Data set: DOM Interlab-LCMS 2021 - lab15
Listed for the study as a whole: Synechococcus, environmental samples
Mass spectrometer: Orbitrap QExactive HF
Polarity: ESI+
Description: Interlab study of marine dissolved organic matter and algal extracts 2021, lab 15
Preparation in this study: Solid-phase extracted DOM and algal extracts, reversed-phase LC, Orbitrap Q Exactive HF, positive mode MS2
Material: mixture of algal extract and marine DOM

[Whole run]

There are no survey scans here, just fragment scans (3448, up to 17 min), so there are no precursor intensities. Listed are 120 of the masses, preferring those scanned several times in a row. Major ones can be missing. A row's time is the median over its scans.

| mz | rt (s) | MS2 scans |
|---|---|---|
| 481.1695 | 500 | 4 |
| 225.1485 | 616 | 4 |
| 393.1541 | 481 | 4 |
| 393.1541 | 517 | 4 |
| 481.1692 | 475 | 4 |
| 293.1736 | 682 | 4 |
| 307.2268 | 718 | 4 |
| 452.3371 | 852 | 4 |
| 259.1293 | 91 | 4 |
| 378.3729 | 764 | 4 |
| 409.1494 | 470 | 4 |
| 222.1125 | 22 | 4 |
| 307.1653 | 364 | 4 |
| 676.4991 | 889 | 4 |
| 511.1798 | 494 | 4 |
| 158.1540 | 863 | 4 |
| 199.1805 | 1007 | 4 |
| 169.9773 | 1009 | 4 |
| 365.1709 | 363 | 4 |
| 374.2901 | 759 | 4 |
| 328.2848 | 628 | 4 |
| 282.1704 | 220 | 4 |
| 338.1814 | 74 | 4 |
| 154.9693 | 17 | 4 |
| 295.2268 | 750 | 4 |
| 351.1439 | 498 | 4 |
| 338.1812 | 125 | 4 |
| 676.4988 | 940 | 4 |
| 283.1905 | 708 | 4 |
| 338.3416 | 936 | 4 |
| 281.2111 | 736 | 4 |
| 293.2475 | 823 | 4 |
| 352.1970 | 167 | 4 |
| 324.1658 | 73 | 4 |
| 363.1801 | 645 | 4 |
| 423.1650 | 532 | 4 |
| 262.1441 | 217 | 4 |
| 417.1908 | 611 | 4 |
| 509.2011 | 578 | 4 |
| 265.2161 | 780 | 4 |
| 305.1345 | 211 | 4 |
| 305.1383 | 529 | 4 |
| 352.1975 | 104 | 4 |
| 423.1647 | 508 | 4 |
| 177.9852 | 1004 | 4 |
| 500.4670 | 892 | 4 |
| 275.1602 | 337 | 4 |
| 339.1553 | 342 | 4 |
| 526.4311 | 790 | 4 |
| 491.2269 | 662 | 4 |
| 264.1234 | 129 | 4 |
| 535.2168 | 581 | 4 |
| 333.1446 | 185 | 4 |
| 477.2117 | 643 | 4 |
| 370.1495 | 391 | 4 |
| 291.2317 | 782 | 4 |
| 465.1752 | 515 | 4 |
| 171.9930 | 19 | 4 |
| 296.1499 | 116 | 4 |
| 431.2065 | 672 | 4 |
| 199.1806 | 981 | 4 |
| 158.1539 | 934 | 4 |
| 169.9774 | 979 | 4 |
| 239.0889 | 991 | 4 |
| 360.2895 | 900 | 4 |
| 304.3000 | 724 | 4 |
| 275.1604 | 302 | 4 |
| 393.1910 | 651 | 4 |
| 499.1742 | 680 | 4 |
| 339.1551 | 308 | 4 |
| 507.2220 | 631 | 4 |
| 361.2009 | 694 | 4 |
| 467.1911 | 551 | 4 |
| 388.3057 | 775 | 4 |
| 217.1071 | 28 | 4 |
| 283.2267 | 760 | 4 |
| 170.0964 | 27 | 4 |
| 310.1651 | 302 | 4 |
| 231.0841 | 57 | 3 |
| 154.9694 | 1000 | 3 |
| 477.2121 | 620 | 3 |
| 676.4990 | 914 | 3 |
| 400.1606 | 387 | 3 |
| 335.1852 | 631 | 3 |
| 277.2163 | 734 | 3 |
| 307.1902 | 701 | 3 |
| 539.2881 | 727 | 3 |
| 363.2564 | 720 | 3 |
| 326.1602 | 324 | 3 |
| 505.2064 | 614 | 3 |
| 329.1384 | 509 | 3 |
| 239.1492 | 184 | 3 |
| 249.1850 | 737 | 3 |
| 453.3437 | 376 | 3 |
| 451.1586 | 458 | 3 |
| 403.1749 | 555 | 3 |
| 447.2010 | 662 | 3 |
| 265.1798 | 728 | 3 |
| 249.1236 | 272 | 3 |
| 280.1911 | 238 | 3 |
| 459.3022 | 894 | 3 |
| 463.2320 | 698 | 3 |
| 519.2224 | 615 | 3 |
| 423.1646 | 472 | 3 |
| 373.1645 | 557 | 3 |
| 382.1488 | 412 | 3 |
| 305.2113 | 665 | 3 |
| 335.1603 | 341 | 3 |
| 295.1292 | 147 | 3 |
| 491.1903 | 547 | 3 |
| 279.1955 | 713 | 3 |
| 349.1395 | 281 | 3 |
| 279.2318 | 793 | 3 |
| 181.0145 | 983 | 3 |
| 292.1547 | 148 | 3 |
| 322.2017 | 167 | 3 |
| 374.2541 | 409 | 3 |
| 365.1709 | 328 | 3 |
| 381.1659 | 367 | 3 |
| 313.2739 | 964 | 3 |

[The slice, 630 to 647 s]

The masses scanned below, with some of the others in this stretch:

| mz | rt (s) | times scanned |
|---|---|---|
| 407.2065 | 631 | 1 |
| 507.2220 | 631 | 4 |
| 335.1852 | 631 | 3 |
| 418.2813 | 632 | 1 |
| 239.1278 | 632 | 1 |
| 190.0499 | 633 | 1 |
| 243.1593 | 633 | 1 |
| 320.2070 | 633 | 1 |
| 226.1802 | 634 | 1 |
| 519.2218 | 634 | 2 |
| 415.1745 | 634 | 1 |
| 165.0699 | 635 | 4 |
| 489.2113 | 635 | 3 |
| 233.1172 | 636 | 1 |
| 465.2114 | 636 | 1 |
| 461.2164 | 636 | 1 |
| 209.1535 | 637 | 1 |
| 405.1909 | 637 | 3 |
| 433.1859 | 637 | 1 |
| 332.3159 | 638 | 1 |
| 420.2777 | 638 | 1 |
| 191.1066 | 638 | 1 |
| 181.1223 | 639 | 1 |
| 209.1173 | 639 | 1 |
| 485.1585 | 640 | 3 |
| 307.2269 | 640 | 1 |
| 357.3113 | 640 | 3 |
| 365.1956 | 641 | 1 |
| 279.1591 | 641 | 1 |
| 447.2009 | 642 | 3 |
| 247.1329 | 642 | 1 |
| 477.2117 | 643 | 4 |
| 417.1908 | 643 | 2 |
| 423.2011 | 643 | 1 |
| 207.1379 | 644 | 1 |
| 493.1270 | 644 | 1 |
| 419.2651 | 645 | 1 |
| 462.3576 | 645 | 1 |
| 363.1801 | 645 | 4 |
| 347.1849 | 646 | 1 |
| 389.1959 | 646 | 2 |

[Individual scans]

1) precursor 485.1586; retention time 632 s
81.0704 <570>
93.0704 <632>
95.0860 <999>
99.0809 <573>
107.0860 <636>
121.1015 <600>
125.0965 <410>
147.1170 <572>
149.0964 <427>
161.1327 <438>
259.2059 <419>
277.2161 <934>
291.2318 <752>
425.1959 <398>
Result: Fragments with one fitting formula: 161.1327 C12H17+, 149.0964 C10H13O+, 147.1170 C11H15+, 125.0965 C8H13O+, 121.1015 C9H13+, 107.0860 C8H11+, 99.0809 C6H11O+, 95.0860 C7H11+, 93.0704 C7H9+, 81.0704 C6H9+. No confident formula. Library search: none.

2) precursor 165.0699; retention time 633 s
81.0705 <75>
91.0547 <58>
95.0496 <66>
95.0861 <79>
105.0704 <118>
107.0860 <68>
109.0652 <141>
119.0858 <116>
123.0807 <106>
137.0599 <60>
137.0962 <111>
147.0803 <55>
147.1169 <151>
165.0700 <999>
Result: Fragments with one fitting formula: 91.0547 C7H7+. No confident formula. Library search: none.

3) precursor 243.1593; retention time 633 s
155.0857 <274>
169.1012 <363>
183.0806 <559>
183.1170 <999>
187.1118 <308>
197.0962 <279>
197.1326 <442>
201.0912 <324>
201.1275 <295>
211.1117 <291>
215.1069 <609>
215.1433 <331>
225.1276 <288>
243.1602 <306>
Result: Ion formula probably C13H23O4+. Another ion of the same compound would help confirm this.

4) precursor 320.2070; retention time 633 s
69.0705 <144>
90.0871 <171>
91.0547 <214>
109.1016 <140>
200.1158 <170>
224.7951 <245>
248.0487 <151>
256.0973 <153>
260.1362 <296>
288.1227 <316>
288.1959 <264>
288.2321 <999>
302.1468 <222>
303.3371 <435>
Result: Fragments with one fitting formula: 109.1016 C8H13+, 91.0547 C7H7+, 69.0705 C5H9+. No confident formula. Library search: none.

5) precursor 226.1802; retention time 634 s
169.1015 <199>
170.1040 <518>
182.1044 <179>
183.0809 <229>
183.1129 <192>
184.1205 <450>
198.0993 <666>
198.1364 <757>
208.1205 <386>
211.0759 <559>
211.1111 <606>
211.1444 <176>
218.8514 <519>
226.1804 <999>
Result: Ion formula probably C13H24NO2+.

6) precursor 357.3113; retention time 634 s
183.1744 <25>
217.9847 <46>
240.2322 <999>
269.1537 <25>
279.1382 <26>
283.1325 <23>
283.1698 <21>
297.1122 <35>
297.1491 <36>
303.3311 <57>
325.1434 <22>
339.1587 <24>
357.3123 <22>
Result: Likely formula C20H40N2O3 ([M+H]+, ion C20H41N2O3+). A better scan would help confirm this.
Fragment ions:
  357.3123 C20H41N2O3+ (precursor)
  240.2322 C15H30NO+

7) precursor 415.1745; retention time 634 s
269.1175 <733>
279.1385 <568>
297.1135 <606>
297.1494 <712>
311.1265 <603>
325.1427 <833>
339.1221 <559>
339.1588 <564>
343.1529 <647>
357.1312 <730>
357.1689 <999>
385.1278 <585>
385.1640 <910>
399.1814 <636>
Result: Ion formula probably C23H27O7+.
Fragment ions:
  385.1640 C22H25O6+
  385.1278 C21H21O7+
  357.1689 C21H25O5+
  339.1588 C21H23O4+
  339.1221 C20H19O5+
  297.1494 C19H21O3+
  297.1135 C18H17O4+
  279.1385 C19H19O2+
  269.1175 C17H17O3+

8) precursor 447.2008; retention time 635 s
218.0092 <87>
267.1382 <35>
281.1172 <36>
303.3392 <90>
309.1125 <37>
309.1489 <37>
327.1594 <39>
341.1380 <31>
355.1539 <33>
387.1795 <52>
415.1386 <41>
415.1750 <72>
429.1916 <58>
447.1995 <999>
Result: Mass differences fit H2O to 429.1916, CH4O to 415.1750, C2H4O2 to 387.1795, C6H12O6 to 267.1382. No confident formula. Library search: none.

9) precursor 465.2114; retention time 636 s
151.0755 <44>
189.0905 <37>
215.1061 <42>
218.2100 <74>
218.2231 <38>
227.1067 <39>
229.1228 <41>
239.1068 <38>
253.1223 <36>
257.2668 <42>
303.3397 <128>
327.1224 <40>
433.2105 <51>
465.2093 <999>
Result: No confident formula. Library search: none.

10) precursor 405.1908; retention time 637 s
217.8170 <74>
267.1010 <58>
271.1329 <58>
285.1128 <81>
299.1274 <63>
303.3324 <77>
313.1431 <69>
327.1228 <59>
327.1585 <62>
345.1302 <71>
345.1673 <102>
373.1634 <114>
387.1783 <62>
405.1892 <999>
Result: Likely formula C22H28O7 ([M+H]+, ion C22H29O7+).
Fragment ions:
  405.1892 C22H29O7+ (precursor)
  327.1585 C20H23O4+
  327.1228 C19H19O5+
  313.1431 C19H21O4+
  299.1274 C18H19O4+
  285.1128 C17H17O4+
  271.1329 C17H19O3+

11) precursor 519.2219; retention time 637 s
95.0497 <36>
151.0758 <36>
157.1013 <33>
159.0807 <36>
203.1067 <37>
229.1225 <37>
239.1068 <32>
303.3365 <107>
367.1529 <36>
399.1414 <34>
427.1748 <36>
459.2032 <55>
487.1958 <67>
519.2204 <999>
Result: Ion formula probably C27H35O10+.
Fragment ions:
  519.2204 C27H35O10+ (precursor)
  487.1958 C26H31O9+
  459.2032 C25H31O8+
  427.1748 C24H27O7+
  239.1068 C16H15O2+
  229.1225 C15H17O2+
  203.1067 C13H15O2+
  159.0807 C11H11O+
  157.1013 C12H13+
  151.0758 C9H11O2+
  95.0497 C6H7O+

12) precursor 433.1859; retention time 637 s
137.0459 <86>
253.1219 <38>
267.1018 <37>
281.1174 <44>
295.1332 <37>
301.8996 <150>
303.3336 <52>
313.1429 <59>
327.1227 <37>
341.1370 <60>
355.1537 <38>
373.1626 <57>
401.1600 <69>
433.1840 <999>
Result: Ion formula probably C23H29O8+.
Fragment ions:
  433.1840 C23H29O8+ (precursor)
  401.1600 C22H25O7+
  355.1537 C21H23O5+
  327.1227 C19H19O5+
  313.1429 C19H21O4+
  295.1332 C19H19O3+
  281.1174 C18H17O3+
  267.1018 C17H15O3+
  253.1219 C17H17O2+
Ranked candidates for C23H28O8 [M+H]+:
  0.24 Salvinorin A, COC(=O)C1CC(OC(C)=O)C(=O)C2C1(C)CCC1C(=O)OC(c3ccoc3)CC12C
  0.11 COC(=O)C1CC(OC(C)=O)C(=O)C2C1(C)CCC1C(=O)OC(c3ccco3)CC12C
  0.05 COC(=O)C12OC1CCC1C3(CC(c4ccoc4)OC3=O)C(C)CC(OC(C)=O)C12C
  0.60 something else

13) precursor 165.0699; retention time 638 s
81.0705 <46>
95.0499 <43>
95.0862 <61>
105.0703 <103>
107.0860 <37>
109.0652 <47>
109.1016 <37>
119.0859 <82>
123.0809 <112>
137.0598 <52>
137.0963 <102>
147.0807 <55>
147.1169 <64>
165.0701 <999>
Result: No confident formula. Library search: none.

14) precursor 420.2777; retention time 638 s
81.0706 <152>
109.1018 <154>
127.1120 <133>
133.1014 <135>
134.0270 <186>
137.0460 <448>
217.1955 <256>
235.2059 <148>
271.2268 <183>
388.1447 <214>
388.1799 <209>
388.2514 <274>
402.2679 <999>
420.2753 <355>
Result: Ion formula probably C21H42NO5S+.
Fragment ions:
  420.2753 C21H42NO5S+ (precursor)
  402.2679 C21H40NO4S+
  388.2514 C20H38NO4S+
  271.2268 C16H31O3+
  235.2059 C16H27O+
  217.1955 C16H25+
  134.0270 C4H8NO2S+
  133.1014 C10H13+
  127.1120 C8H15O+
  109.1018 C8H13+
  81.0706 C6H9+

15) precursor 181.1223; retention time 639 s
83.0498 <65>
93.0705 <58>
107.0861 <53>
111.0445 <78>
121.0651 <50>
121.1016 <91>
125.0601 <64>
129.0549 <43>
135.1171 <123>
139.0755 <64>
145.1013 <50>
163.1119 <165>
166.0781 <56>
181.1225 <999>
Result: [M+H]+ of C11H16O2. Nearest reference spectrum Dihydroactinidiolide, CC1(C)CCCC2(C)OC(=O)C=C12; the fit is partial, so an isomer is as likely. Belongs to Benzofurans.
Fragment ions:
  181.1225 C11H17O2+ (precursor)
  163.1119 C11H15O+
  145.1013 C11H13+
  139.0755 C8H11O2+
  135.1171 C10H15+
  125.0601 C7H9O2+
  121.1016 C9H13+
  121.0651 C8H9O+
  111.0445 C6H7O2+
  107.0861 C8H11+
  93.0705 C7H9+

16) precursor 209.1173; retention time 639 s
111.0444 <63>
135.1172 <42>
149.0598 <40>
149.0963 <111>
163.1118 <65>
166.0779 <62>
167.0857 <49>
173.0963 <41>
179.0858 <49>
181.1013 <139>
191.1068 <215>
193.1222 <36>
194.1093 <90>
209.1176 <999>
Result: Composition C12H17O3+; not identified further.
Fragment ions:
  209.1176 C12H17O3+ (precursor)
  191.1068 C12H15O2+
  173.0963 C12H13O+
  163.1118 C11H15O+
  149.0963 C10H13O+
  149.0598 C9H9O2+
  135.1172 C10H15+
  111.0444 C6H7O2+

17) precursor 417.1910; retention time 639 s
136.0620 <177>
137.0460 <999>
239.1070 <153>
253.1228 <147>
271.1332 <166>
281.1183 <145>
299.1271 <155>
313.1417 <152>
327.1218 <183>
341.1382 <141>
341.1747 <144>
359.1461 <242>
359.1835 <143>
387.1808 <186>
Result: Ion formula probably C23H29O7+.
Fragment ions:
  387.1808 C22H27O6+
  341.1747 C21H25O4+
  341.1382 C20H21O5+
  281.1183 C18H17O3+
  271.1332 C17H19O3+
  253.1228 C17H17O2+
  239.1070 C16H15O2+

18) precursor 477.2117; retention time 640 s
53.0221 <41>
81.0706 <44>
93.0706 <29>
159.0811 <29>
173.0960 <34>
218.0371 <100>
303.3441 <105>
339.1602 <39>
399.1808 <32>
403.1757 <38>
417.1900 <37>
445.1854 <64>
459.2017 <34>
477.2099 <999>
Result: Mass differences fit H2O to 459.2017, CH4O to 445.1854. Fragments with one fitting formula: 93.0706 C7H9+, 81.0706 C6H9+. No confident formula. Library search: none.

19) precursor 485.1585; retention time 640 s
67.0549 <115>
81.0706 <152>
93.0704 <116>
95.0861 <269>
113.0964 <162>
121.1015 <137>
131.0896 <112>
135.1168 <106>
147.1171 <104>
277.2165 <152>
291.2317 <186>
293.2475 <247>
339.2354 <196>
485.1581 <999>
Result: Fragments with one fitting formula: 147.1171 C11H15+, 135.1168 C10H15+, 121.1015 C9H13+, 113.0964 C7H13O+, 95.0861 C7H11+, 93.0704 C7H9+, 81.0706 C6H9+, 67.0549 C5H7+. No confident formula. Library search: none.

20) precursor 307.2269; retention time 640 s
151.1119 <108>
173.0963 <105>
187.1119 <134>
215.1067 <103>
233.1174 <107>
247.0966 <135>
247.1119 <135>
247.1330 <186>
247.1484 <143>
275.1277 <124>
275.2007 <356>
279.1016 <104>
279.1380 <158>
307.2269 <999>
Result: Composition C19H31O3+; not identified further.

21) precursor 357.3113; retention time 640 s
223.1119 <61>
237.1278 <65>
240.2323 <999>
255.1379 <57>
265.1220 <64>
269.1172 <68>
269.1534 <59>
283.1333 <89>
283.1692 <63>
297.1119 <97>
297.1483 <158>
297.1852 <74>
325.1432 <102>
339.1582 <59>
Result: Likely formula C20H40N2O3 ([M+H]+, ion C20H41N2O3+).
Fragment ions:
  240.2323 C15H30NO+

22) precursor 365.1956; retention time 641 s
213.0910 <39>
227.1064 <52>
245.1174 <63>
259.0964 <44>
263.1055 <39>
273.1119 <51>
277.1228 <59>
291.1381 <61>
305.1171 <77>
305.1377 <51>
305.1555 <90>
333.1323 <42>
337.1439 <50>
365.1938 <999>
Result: Reads as metal adduct ion.

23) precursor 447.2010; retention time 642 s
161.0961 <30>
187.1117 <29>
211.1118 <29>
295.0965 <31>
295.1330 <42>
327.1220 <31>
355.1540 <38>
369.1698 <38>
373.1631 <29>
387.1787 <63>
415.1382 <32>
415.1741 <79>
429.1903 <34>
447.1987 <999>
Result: Mass differences fit H2O to 429.1903. No confident formula. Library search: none.

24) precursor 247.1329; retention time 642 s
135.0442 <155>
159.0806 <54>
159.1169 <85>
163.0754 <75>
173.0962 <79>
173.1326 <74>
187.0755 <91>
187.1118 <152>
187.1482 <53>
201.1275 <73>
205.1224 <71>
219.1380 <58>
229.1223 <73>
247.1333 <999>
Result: Composition C15H19O3+; not identified further.
Fragment ions:
  247.1333 C15H19O3+ (precursor)
  229.1223 C15H17O2+
  219.1380 C14H19O2+
  205.1224 C13H17O2+
  201.1275 C14H17O+
  187.1118 C13H15O+
  187.0755 C12H11O2+
  173.1326 C13H17+
  173.0962 C12H13O+
  163.0754 C10H11O2+
  159.1169 C12H15+
  159.0806 C11H11O+
  135.0442 C8H7O2+

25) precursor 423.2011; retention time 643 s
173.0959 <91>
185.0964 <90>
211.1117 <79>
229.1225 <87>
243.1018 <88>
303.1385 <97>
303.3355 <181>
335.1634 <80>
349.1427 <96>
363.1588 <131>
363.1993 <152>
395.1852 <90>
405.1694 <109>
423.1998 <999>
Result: Ion formula probably C22H31O8+.
Fragment ions:
  423.1998 C22H31O8+ (precursor)
  303.1385 C21H19O2+
  243.1018 C15H15O3+
  229.1225 C15H17O2+
  211.1117 C15H15O+
  185.0964 C13H13O+
  173.0959 C12H13O+

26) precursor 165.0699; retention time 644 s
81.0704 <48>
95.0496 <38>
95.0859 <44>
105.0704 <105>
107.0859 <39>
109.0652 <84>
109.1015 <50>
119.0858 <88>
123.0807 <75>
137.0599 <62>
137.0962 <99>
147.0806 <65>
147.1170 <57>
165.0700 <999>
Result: No confident formula. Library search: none.

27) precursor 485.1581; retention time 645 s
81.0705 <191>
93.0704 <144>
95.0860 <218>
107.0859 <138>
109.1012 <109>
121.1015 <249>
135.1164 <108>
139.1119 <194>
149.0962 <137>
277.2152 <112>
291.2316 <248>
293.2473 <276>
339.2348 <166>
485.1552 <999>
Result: Fragments with one fitting formula: 149.0962 C10H13O+, 139.1119 C9H15O+, 121.1015 C9H13+, 109.1012 C8H13+, 107.0859 C8H11+, 95.0860 C7H11+, 93.0704 C7H9+, 81.0705 C6H9+. No confident formula. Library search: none.

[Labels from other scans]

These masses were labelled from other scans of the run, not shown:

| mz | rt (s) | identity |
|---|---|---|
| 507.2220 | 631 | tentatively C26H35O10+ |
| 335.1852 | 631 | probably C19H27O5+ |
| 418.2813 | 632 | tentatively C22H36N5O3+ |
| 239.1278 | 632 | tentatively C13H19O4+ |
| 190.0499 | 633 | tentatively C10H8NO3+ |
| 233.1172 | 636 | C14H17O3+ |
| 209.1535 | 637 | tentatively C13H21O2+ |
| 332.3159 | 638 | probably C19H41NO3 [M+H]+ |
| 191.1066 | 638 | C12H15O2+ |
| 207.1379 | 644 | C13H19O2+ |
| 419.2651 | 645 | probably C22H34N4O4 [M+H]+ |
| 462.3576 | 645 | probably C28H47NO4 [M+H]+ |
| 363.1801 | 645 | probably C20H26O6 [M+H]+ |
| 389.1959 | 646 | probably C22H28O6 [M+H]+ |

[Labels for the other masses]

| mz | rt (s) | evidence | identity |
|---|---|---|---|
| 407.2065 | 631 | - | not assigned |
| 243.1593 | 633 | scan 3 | tentatively C13H23O4+ |
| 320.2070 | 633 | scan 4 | not assigned |
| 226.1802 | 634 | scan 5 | tentatively C13H24NO2+ |
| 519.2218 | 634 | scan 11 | tentatively C27H35O10+ |
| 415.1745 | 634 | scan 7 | tentatively C23H27O7+ |
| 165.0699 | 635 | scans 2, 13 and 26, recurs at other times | not assigned (perhaps background, or a peak's tail) |
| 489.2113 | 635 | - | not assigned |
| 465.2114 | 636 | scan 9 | not assigned |
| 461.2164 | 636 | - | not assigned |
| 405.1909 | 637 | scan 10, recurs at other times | probably C22H28O7 [M+H]+ (perhaps background, or a peak's tail) |
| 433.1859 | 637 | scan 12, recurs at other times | tentatively C23H29O8+ (perhaps background, or a peak's tail) |
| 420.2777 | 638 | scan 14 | tentatively C21H42NO5S+ |
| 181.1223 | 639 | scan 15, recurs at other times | tentatively Dihydroactinidiolide or an isomer, C11H16O2 [M+H]+ (perhaps background, or a peak's tail) |
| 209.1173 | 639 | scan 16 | C12H17O3+ |
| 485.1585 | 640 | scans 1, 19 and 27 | not assigned |
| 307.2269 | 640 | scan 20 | probably C19H31O3+ |
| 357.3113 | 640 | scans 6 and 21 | probably C20H40N2O3 [M+H]+ |
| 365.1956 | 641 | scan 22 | probably a metal adduct ion |
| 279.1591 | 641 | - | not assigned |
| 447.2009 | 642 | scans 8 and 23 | not assigned |
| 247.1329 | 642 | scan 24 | C15H19O3+ |
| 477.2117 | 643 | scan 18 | not assigned |
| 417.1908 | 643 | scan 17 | tentatively C23H29O7+ |
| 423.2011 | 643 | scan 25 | tentatively C22H31O8+ |
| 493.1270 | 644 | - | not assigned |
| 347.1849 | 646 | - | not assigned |